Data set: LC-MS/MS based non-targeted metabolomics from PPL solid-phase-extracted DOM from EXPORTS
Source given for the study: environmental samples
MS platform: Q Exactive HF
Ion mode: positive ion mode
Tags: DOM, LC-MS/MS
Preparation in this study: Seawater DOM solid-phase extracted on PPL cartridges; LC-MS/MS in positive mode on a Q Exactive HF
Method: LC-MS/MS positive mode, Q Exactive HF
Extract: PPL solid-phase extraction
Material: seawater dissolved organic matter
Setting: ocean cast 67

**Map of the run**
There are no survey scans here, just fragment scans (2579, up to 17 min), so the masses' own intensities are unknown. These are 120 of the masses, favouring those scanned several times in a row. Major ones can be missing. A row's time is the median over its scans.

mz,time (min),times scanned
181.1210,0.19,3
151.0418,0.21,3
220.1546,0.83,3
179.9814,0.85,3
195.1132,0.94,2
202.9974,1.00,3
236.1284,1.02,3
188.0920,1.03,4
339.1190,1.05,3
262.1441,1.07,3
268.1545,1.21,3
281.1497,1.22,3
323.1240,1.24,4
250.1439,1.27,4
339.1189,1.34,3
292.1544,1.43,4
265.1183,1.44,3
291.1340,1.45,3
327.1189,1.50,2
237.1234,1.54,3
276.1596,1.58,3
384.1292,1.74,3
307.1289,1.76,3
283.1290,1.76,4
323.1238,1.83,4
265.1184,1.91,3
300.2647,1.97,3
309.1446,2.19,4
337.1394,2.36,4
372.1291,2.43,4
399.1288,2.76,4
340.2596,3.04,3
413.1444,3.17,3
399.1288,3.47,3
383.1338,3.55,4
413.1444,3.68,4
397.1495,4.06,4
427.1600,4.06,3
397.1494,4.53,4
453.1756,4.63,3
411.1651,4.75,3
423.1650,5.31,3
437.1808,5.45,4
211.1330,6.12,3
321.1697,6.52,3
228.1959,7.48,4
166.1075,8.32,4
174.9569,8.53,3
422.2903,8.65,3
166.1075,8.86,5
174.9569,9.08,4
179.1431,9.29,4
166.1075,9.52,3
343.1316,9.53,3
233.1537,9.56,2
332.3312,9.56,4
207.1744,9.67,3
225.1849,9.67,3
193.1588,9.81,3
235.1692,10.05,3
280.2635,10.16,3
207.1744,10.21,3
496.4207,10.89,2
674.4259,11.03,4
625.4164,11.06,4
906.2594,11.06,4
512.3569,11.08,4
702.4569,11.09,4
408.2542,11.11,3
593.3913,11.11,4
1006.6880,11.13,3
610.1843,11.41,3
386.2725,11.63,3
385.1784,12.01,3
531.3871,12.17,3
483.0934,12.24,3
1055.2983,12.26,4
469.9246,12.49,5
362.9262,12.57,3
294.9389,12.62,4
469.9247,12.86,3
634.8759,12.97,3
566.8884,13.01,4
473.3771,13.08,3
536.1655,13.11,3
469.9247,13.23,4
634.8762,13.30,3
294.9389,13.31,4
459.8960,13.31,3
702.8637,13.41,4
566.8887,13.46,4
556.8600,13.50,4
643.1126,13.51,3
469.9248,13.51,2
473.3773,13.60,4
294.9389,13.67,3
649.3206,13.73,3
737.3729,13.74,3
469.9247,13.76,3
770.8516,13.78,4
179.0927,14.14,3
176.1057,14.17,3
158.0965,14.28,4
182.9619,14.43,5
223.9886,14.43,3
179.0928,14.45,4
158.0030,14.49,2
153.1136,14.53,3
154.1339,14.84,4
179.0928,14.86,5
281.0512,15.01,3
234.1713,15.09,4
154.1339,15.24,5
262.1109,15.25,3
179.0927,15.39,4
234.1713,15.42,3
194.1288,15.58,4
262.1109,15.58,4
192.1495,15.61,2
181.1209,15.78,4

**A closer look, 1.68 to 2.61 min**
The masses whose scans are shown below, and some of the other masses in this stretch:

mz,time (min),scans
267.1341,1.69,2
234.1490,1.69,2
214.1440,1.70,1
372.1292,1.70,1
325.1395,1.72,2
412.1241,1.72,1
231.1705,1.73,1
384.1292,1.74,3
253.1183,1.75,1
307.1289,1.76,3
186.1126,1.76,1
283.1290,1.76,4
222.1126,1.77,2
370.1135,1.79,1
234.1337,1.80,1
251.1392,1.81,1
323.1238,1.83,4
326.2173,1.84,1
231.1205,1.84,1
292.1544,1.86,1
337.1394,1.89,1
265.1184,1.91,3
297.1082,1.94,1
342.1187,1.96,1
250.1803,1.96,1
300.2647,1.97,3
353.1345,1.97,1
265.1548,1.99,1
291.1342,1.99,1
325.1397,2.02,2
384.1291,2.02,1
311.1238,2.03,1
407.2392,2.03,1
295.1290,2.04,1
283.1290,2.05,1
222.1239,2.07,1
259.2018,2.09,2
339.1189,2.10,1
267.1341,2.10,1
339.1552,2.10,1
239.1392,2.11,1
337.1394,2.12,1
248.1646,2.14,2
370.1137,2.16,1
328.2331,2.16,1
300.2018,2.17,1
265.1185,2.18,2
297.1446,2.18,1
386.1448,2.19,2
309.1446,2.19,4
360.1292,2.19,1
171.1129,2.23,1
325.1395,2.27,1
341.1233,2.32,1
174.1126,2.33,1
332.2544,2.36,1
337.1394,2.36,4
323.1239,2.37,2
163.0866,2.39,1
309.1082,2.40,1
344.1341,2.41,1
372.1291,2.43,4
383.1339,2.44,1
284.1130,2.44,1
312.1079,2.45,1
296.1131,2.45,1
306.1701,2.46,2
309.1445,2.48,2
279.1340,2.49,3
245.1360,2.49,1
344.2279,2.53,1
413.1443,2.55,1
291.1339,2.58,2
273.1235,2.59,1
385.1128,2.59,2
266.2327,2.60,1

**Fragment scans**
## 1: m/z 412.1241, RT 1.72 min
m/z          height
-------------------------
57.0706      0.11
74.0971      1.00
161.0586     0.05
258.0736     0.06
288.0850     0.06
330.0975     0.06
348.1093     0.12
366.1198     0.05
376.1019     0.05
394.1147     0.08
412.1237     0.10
C18H22NO10+ fits the precursor's mass; [M+H]+ of C18H21NO10. Structure not assigned.
Peaks:
  57.0706 C4H9+
  74.0971 C4H12N+
  330.0975 C17H16NO6+
  348.1093 C17H18NO7+ loss of CH2O2 + H2O
  366.1198 C17H20NO8+ loss of CH2O2
  394.1147 C18H20NO9+ loss of H2O
  412.1237 precursor

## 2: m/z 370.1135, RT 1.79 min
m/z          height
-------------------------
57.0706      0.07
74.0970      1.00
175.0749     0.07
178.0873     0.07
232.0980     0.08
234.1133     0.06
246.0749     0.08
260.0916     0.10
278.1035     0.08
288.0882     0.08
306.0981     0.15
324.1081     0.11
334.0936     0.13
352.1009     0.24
Ion C16H20NO9+, likely [M+H]+ of C16H19NO9; structure open. Confidence 0.72.
Peaks:
  57.0706 C4H9+
  74.0970 C4H12N+
  178.0873 C10H12NO2+ loss of C6H8O7
  232.0980 C13H14NO3+ loss of C3H6O6
  234.1133 C13H16NO3+ loss of C3H4O6
  278.1035 C14H16NO5+ loss of C2H4O4
  288.0882 C15H14NO5+
  306.0981 C15H16NO6+ loss of CH2O2 + H2O
  324.1081 C15H18NO7+ loss of CH2O2
  334.0936 C16H16NO7+ loss of 2 H2O

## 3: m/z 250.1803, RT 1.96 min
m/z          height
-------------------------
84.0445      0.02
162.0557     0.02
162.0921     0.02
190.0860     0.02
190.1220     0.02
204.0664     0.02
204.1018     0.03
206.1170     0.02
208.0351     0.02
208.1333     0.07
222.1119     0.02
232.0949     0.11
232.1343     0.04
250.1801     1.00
Ion formula probably C15H24NO2+.

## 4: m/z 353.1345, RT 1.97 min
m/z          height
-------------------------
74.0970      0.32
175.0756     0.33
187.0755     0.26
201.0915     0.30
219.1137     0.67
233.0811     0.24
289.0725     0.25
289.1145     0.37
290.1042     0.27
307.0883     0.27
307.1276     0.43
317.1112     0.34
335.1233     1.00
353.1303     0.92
Ion formula probably C16H21N2O7+. A better scan would help confirm this. Confidence 0.81.
Peaks:
  74.0970 C4H12N+
  175.0756 C11H11O2+ loss of C5H10N2O5
  187.0755 C12H11O2+ loss of C4H10N2O5
  201.0915 C13H13O2+ loss of C3H8N2O5
  219.1137 C12H15N2O2+ loss of C4H6O5
  233.0811 C13H13O4+ loss of C3H8N2O3
  289.0725 C15H13O6+
  290.1042 C15H16NO5+ loss of CH5NO2

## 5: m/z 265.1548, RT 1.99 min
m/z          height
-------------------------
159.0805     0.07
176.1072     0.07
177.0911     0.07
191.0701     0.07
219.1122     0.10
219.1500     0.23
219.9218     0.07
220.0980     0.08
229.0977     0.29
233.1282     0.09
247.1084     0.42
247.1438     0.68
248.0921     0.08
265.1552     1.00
Ion formula C14H21N2O3+; adduct and structure open.

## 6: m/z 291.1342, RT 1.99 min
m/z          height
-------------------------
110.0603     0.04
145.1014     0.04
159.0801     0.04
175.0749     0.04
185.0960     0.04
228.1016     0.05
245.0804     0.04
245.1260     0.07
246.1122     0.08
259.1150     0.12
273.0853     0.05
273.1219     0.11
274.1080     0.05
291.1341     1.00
Ion formula probably C15H19N2O4+.

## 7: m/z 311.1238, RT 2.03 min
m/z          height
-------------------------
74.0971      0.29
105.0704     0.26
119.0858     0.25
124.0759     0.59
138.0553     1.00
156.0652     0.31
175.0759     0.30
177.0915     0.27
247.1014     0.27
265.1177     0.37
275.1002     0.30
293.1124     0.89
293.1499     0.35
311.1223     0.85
Small ions: 138.0553 C7H8NO2+, 124.0759 C7H10NO+, 119.0858 C9H11+, 105.0704 C8H9+, 74.0971 C4H12N+. No formula scored well. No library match.

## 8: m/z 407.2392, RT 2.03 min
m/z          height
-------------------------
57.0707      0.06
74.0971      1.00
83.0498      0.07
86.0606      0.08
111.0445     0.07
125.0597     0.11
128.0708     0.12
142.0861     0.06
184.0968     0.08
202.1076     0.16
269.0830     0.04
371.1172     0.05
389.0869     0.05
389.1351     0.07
Small ions: 128.0708 C6H10NO2+, 111.0445 C6H7O2+, 86.0606 C4H8NO+, 83.0498 C5H7O+, 74.0971 C4H12N+. Formula candidates: C18H35N2O8+, score 0.26. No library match.

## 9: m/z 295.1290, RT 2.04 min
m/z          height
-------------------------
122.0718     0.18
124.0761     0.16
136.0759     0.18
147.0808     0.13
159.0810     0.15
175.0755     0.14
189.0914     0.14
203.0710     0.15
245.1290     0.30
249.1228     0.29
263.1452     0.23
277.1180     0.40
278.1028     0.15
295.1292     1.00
Ion C14H19N2O5+, likely [M+H]+ of C14H18N2O5; structure open. A better scan would help confirm this. Confidence 0.78.
Structure candidates for C14H18N2O5 [M+H]+, most likely first:
  NC(=O)CCC(NC(Cc1ccccc1)C(=O)O)C(=O)O, p=45%
  Glutamylphenylalanine, NC(CCC(=O)NC(Cc1ccccc1)C(=O)O)C(=O)O, p=4%
  COc1cc(C=CCNC(CC(N)=O)C(=O)O)ccc1O, p=3%
  something else, p=48%
Peaks:
  124.0761 C7H10NO+ loss of C7H9NO4
  136.0759 C8H10NO+ loss of C6H9NO4
  147.0808 C10H11O+ loss of C4H8N2O4
  159.0810 C11H11O+ loss of C3H8N2O4
  175.0755 C11H11O2+ loss of C3H8N2O3
  189.0914 C12H13O2+ loss of C2H6N2O3
  203.0710 C12H11O3+ loss of C2H8N2O2
  278.1028 C14H16NO5+ loss of NH3
  295.1292 precursor

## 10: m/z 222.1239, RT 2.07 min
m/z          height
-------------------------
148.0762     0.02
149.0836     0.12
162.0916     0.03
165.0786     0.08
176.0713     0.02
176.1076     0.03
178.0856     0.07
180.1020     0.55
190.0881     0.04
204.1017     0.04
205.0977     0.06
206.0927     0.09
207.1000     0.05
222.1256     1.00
Ion C11H16N3O2+, likely [M+H]+ of C11H15N3O2; structure open. Confidence 0.94.
Structure candidates for C11H15N3O2 [M+H]+, most likely first:
  7,8-dimethoxy-4,5-dihydro-1H-1,3-benzodiazepin-2-amine, COc1cc2c(cc1OC)NC(N)=NCC2, p=43%
  5-(3,4-dimethoxyphenyl)-4,5-dihydro-1H-imidazol-2-amine, COc1ccc(C2CN=C(N)N2)cc1OC, p=12%
  6,7-dimethoxy-N-methyl-3,4-dihydro-1H-quinazolin-2-imine, CN=C1NCc2cc(OC)c(OC)cc2N1, p=3%
  something else, p=42%
Peaks:
  148.0762 C9H10NO+ loss of C2H6N2O
  149.0836 C9H11NO+•
  162.0916 C10H12NO+ loss of CH4N2O
  165.0786 C9H11NO2+•
  180.1020 C10H14NO2+ loss of CH2N2
  205.0977 C11H13N2O2+ loss of NH3
  206.0927 C10H12N3O2+ loss of CH4
  222.1256 precursor

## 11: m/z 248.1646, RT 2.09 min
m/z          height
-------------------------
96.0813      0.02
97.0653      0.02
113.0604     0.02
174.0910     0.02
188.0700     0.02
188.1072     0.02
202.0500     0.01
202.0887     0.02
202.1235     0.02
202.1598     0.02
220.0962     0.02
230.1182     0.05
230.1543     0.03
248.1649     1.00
Ion formula C15H22NO2+; adduct and structure open. Confidence 0.92.
Peaks:
  96.0813 C6H10N+ loss of C9H12O2
  97.0653 C6H9O+ loss of C9H13NO
  113.0604 C6H9O2+ loss of C9H13N
  174.0910 C11H12NO+ loss of C4H10O
  188.1072 C12H14NO+ loss of C3H8O
  202.1235 C13H16NO+ loss of C2H6O
  202.1598 C14H20N+ loss of CH2O2
  230.1543 C15H20NO+ loss of H2O
  248.1649 precursor

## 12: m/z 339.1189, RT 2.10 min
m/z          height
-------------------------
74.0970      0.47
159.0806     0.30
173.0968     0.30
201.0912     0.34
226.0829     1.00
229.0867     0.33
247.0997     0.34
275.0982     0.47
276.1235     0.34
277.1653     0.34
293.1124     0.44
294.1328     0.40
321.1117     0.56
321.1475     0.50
Small ions: 159.0806 C11H11O+, 74.0970 C4H12N+. No formula scored well. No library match.

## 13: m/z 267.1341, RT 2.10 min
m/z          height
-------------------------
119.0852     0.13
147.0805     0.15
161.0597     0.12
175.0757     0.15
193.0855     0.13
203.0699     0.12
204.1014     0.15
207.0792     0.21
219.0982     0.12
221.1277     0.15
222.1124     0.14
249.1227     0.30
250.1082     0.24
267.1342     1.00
Ion formula probably C13H19N2O4+. Confidence 0.58.
Peaks:
  119.0852 C9H11+ loss of C4H8N2O4
  147.0805 C10H11O+ loss of C3H8N2O3
  161.0597 C10H9O2+ loss of C3H10N2O2
  175.0757 C11H11O2+ loss of C2H8N2O2
  222.1124 C12H16NO3+ loss of CH3NO
  250.1082 C13H16NO4+ loss of NH3
  267.1342 precursor

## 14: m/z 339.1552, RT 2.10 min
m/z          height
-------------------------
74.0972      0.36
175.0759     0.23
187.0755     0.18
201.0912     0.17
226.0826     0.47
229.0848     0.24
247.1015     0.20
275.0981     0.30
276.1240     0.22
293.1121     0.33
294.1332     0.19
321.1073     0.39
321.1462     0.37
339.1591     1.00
Losses from the precursor: H2O to 321.1462. No formula scored well. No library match.

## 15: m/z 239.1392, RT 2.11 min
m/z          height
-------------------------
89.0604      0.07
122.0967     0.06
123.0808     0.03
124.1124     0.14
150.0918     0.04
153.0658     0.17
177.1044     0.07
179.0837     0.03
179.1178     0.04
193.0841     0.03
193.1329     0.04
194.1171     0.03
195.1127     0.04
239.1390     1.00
Ion C12H19N2O3+, likely [M+H]+ of C12H18N2O3; structure open. Confidence 0.74.
Peaks:
  122.0967 C8H12N+ loss of C4H7NO3
  123.0808 C8H11O+ loss of C4H8N2O2
  124.1124 C8H14N+ loss of C4H5NO3
  150.0918 C9H12NO+ loss of C3H7NO2
  153.0658 C7H9N2O2+ loss of C5H10O
  179.1178 C10H15N2O+ loss of C2H4O2
  195.1127 C10H15N2O2+ loss of C2H4O
  239.1390 precursor

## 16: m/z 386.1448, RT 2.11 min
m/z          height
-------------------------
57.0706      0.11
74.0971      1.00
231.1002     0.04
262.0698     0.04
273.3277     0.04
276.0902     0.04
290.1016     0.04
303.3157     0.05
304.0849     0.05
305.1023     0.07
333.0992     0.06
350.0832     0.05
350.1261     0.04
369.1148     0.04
Ion formula probably C17H24NO9+. Another ion of the same compound would help confirm this. Confidence 0.83.
Peaks:
  57.0706 C4H9+
  74.0971 C4H12N+
  305.1023 C16H17O6+

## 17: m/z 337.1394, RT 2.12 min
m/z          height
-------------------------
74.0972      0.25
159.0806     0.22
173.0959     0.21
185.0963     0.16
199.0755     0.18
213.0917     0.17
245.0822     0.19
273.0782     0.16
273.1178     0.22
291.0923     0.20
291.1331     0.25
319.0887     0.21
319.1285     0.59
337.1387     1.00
Ion formula probably C16H21N2O6+. A better scan would help confirm this. Confidence 0.82.
Peaks:
  74.0972 C4H12N+
  159.0806 C11H11O+ loss of C5H10N2O5
  173.0959 C12H13O+ loss of C4H8N2O5
  185.0963 C13H13O+ loss of C3H8N2O5
  199.0755 C13H11O2+ loss of C3H10N2O4
  213.0917 C14H13O2+ loss of C2H8N2O4
  245.0822 C14H13O4+ loss of C2H8N2O2
  337.1387 precursor

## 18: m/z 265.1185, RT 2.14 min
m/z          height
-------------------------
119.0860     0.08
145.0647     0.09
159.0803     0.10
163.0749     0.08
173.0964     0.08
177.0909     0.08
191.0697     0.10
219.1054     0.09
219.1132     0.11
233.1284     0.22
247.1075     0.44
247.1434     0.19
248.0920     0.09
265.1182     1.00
Ion formula C13H17N2O4+; adduct and structure open. Confidence 0.99.
Peaks:
  119.0860 C9H11+ loss of C4H6N2O4
  145.0647 C10H9O+ loss of C3H8N2O3
  159.0803 C11H11O+ loss of C2H6N2O3
  173.0964 C12H13O+ loss of CH4N2O3
  177.0909 C11H13O2+ loss of C2H4N2O2
  219.1132 C12H15N2O2+ loss of CH2O2
  248.0920 C13H14NO4+ loss of NH3
  265.1182 precursor

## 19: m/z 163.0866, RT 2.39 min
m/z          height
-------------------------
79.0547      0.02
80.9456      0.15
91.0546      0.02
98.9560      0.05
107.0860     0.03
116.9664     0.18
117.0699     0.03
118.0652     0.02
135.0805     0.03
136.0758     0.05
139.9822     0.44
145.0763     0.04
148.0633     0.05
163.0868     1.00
Ion formula probably C9H11N2O+.

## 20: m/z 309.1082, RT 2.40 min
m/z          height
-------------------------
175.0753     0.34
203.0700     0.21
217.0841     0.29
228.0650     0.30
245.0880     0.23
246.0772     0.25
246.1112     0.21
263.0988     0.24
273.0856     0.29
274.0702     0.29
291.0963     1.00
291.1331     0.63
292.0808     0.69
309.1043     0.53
Ion formula probably C14H17N2O6+. A better scan would help confirm this.

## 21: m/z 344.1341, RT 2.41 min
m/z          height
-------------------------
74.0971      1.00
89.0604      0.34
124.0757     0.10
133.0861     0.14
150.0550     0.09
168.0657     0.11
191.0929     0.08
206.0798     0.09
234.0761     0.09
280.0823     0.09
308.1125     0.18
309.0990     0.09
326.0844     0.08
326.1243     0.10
Ion C15H22NO8+, likely [M+H]+ of C15H21NO8; structure open. Confidence 0.72.
Peaks:
  74.0971 C4H12N+
  89.0604 C4H9O2+
  124.0757 C7H10NO+
  133.0861 C6H13O3+
  150.0550 C8H8NO2+ loss of C7H14O6
  168.0657 C8H10NO3+ loss of C7H12O5
  191.0929 C8H15O5+ loss of C7H7NO3
  234.0761 C12H12NO4+
  280.0823 C13H14NO6+
  326.1243 C15H20NO7+ loss of H2O

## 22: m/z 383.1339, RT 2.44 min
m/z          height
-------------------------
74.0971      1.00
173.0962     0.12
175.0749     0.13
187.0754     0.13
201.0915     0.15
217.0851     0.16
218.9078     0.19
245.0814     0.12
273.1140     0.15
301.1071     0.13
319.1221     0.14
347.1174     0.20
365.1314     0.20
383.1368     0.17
Ion formula C18H23O9+; adduct and structure open. A better scan would help confirm this.

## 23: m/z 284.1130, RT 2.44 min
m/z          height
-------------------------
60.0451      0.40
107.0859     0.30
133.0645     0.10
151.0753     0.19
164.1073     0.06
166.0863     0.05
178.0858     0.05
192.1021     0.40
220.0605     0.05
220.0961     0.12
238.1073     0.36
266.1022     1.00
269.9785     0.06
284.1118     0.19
Ion C13H18NO6+, likely [M+H]+ of C13H17NO6; structure open. Confidence 0.98.
Peaks:
  60.0451 C2H6NO+
  107.0859 C8H11+ loss of C5H7NO6
  133.0645 C9H9O+ loss of C4H9NO5
  151.0753 C9H11O2+ loss of C4H7NO4
  164.1073 C10H14NO+ loss of C3H4O5
  166.0863 C9H12NO2+ loss of C4H6O4
  192.1021 C11H14NO2+ loss of C2H4O4
  220.0605 C11H10NO4+
  238.1073 C12H16NO4+ loss of CH2O2
  284.1118 precursor

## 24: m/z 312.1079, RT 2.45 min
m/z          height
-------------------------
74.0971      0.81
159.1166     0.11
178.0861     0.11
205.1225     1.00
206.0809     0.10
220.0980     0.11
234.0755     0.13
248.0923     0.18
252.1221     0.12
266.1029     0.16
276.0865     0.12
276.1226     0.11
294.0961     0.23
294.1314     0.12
Ion C14H18NO7+, likely [M+H]+ of C14H17NO7; structure open. Confidence 0.81.
Structure candidates for C14H17NO7 [M+H]+, most likely first:
  O=C(O)CCC(NC(Cc1ccc(O)cc1)C(=O)O)C(=O)O, p=28%
  Dhurrin, N#CC(OC1OC(CO)C(O)C(O)C1O)c1ccc(O)cc1, p=6%
  something else, p=66%
Peaks:
  74.0971 C4H12N+
  159.1166 C12H15+ loss of C2H3NO7
  178.0861 C10H12NO2+ loss of C4H6O5
  205.1225 C13H17O2+ loss of CHNO5
  220.0980 C12H14NO3+ loss of C2H4O4
  248.0923 C13H14NO4+ loss of CH2O2 + H2O
  266.1029 C13H16NO5+ loss of CH2O2

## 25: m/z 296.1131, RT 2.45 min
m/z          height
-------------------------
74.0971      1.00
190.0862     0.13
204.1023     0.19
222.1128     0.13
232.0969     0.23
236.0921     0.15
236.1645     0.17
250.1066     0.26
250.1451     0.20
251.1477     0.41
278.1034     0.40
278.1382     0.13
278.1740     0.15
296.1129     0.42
Ion C14H18NO6+, likely [M+H]+ of C14H17NO6; structure open. Confidence 0.74.
Structure candidates for C14H17NO6 [M+H]+, most likely first:
  O=C(O)CCC(C(=O)O)N1C(=O)C2C3CCC(C3)C2C1=O, p=10%
  something else, p=90%
Peaks:
  74.0971 C4H12N+
  190.0862 C11H12NO2+ loss of C3H6O4
  204.1023 C12H14NO2+ loss of C2H4O4
  222.1128 C12H16NO3+ loss of C2H2O3
  232.0969 C13H14NO3+ loss of CH2O2 + H2O
  236.0921 C12H14NO4+ loss of C2H4O2
  278.1034 C14H16NO5+ loss of H2O
  296.1129 precursor

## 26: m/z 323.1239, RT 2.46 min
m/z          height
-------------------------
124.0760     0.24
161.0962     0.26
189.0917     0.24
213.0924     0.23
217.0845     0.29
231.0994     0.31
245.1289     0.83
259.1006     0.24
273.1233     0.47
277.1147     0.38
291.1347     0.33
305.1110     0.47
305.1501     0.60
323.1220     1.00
Small ions: 161.0962 C11H13O+, 124.0760 C7H10NO+. No formula scored well. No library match.

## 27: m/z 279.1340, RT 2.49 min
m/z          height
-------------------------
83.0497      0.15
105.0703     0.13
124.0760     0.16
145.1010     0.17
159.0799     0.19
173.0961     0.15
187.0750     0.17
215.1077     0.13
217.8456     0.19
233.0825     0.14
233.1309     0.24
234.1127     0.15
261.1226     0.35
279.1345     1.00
Ion formula probably C14H19N2O4+. Confidence 0.80.
Peaks:
  83.0497 C5H7O+ loss of C9H12N2O3
  105.0703 C8H9+ loss of C6H10N2O4
  124.0760 C7H10NO+ loss of C7H9NO3
  145.1010 C11H13+ loss of C3H6N2O4
  173.0961 C12H13O+ loss of C2H6N2O3
  187.0750 C12H11O2+ loss of C2H8N2O2
  233.0825 C13H13O4+ loss of CH6N2
  234.1127 C13H16NO3+ loss of CH3NO
  279.1345 precursor

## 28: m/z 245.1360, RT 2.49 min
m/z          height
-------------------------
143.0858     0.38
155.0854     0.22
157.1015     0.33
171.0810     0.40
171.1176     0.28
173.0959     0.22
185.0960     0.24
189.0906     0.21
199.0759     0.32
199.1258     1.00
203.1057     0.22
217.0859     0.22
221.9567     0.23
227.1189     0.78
Small ions: 171.1176 C13H15+, 157.1015 C12H13+, 143.0858 C11H11+. No formula scored well. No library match.

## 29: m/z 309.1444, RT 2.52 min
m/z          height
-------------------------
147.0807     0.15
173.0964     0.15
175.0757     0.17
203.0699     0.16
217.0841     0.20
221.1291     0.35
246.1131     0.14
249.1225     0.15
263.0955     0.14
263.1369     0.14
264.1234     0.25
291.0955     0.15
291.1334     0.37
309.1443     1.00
Ion formula probably C15H21N2O5+. A better scan would help confirm this. Confidence 0.88.
Peaks:
  147.0807 C10H11O+ loss of C5H10N2O4
  173.0964 C12H13O+ loss of C3H8N2O4
  175.0757 C11H11O2+ loss of C4H10N2O3
  221.1291 C12H17N2O2+ loss of C3H4O3
  246.1131 C14H16NO3+ loss of CH5NO2
  264.1234 C14H18NO4+ loss of CH3NO
  309.1443 precursor

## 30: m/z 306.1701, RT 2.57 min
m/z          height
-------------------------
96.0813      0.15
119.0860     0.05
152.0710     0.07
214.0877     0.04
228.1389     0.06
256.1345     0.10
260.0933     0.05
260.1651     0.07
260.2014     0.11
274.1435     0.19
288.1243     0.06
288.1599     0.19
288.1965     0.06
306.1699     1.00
Ion C17H24NO4+, likely [M+H]+ of C17H23NO4; structure open. Confidence 0.82.
Peaks:
  96.0813 C6H10N+
  119.0860 C9H11+ loss of C8H13NO4
  152.0710 C8H10NO2+ loss of C9H14O2
  228.1389 C15H18NO+ loss of C2H6O3
  256.1345 C16H18NO2+
  260.1651 C16H22NO2+ loss of CH2O2
  288.1599 C17H22NO3+ loss of H2O
  306.1699 precursor

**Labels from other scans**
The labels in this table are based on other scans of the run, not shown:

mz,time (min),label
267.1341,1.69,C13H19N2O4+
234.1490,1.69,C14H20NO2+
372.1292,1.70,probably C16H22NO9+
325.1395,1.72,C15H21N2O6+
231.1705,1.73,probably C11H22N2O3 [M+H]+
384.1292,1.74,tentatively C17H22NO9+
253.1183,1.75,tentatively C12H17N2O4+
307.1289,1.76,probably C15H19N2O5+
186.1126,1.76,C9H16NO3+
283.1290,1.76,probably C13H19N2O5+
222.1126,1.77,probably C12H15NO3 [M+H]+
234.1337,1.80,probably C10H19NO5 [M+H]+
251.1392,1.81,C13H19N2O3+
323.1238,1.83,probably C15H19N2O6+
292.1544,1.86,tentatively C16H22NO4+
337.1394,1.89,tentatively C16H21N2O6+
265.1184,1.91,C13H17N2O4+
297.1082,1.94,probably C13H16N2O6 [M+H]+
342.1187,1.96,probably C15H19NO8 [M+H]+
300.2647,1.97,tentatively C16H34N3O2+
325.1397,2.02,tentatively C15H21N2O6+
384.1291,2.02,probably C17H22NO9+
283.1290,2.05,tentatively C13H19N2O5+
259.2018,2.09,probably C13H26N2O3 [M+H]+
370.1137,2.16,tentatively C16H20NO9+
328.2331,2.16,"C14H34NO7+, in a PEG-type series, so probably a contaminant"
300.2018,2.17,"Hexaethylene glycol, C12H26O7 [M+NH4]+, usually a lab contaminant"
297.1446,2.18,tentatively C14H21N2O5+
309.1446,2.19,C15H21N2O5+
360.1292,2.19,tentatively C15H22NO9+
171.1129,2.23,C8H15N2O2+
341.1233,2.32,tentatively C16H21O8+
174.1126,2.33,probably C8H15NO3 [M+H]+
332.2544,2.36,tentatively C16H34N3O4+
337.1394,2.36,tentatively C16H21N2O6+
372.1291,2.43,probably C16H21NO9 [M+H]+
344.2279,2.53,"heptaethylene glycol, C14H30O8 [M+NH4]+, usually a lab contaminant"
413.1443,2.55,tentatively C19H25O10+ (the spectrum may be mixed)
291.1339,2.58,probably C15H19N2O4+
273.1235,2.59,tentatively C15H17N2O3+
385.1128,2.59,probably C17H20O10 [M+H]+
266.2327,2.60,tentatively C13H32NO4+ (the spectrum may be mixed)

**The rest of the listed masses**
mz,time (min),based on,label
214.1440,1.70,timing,probably [M+H-NH3]+ of the molecule that gives 231.1705 (C11H22N2O3)
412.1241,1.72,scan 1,probably C18H21NO10 [M+H]+
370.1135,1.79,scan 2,probably C16H19NO9 [M+H]+
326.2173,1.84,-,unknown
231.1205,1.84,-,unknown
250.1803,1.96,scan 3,tentatively C15H24NO2+
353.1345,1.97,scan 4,tentatively C16H21N2O7+
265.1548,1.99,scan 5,probably C14H21N2O3+
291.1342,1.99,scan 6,tentatively C15H19N2O4+
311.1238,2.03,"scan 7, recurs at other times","unknown (perhaps background, or a peak's tail)"
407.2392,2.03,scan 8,unknown
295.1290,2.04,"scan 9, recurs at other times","probably C14H18N2O5 [M+H]+ (perhaps background, or a peak's tail)"
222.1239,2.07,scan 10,probably C11H15N3O2 [M+H]+
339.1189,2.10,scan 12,unknown
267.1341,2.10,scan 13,tentatively C13H19N2O4+
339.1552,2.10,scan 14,unknown
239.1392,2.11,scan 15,probably C12H18N2O3 [M+H]+
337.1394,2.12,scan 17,tentatively C16H21N2O6+
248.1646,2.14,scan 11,C15H22NO2+
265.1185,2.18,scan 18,C13H17N2O4+
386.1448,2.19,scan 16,tentatively C17H24NO9+
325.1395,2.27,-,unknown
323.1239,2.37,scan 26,unknown
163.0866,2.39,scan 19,tentatively C9H11N2O+
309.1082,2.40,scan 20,tentatively C14H17N2O6+
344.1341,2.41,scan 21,probably C15H21NO8 [M+H]+
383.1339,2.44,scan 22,probably C18H23O9+
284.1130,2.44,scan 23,probably C13H17NO6 [M+H]+
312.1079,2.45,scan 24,probably C14H17NO7 [M+H]+
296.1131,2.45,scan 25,probably C14H17NO6 [M+H]+
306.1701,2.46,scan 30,probably C17H23NO4 [M+H]+
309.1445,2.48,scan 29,tentatively C15H21N2O5+
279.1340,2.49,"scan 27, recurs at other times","tentatively C14H19N2O4+ (perhaps background, or a peak's tail)"
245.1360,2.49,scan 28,unknown

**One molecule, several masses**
- At 1.73 min, 2 masses probably come from one molecule, C11H22N2O3: 231.1705 [M+H]+ and 214.1440 [M+H-NH3]+.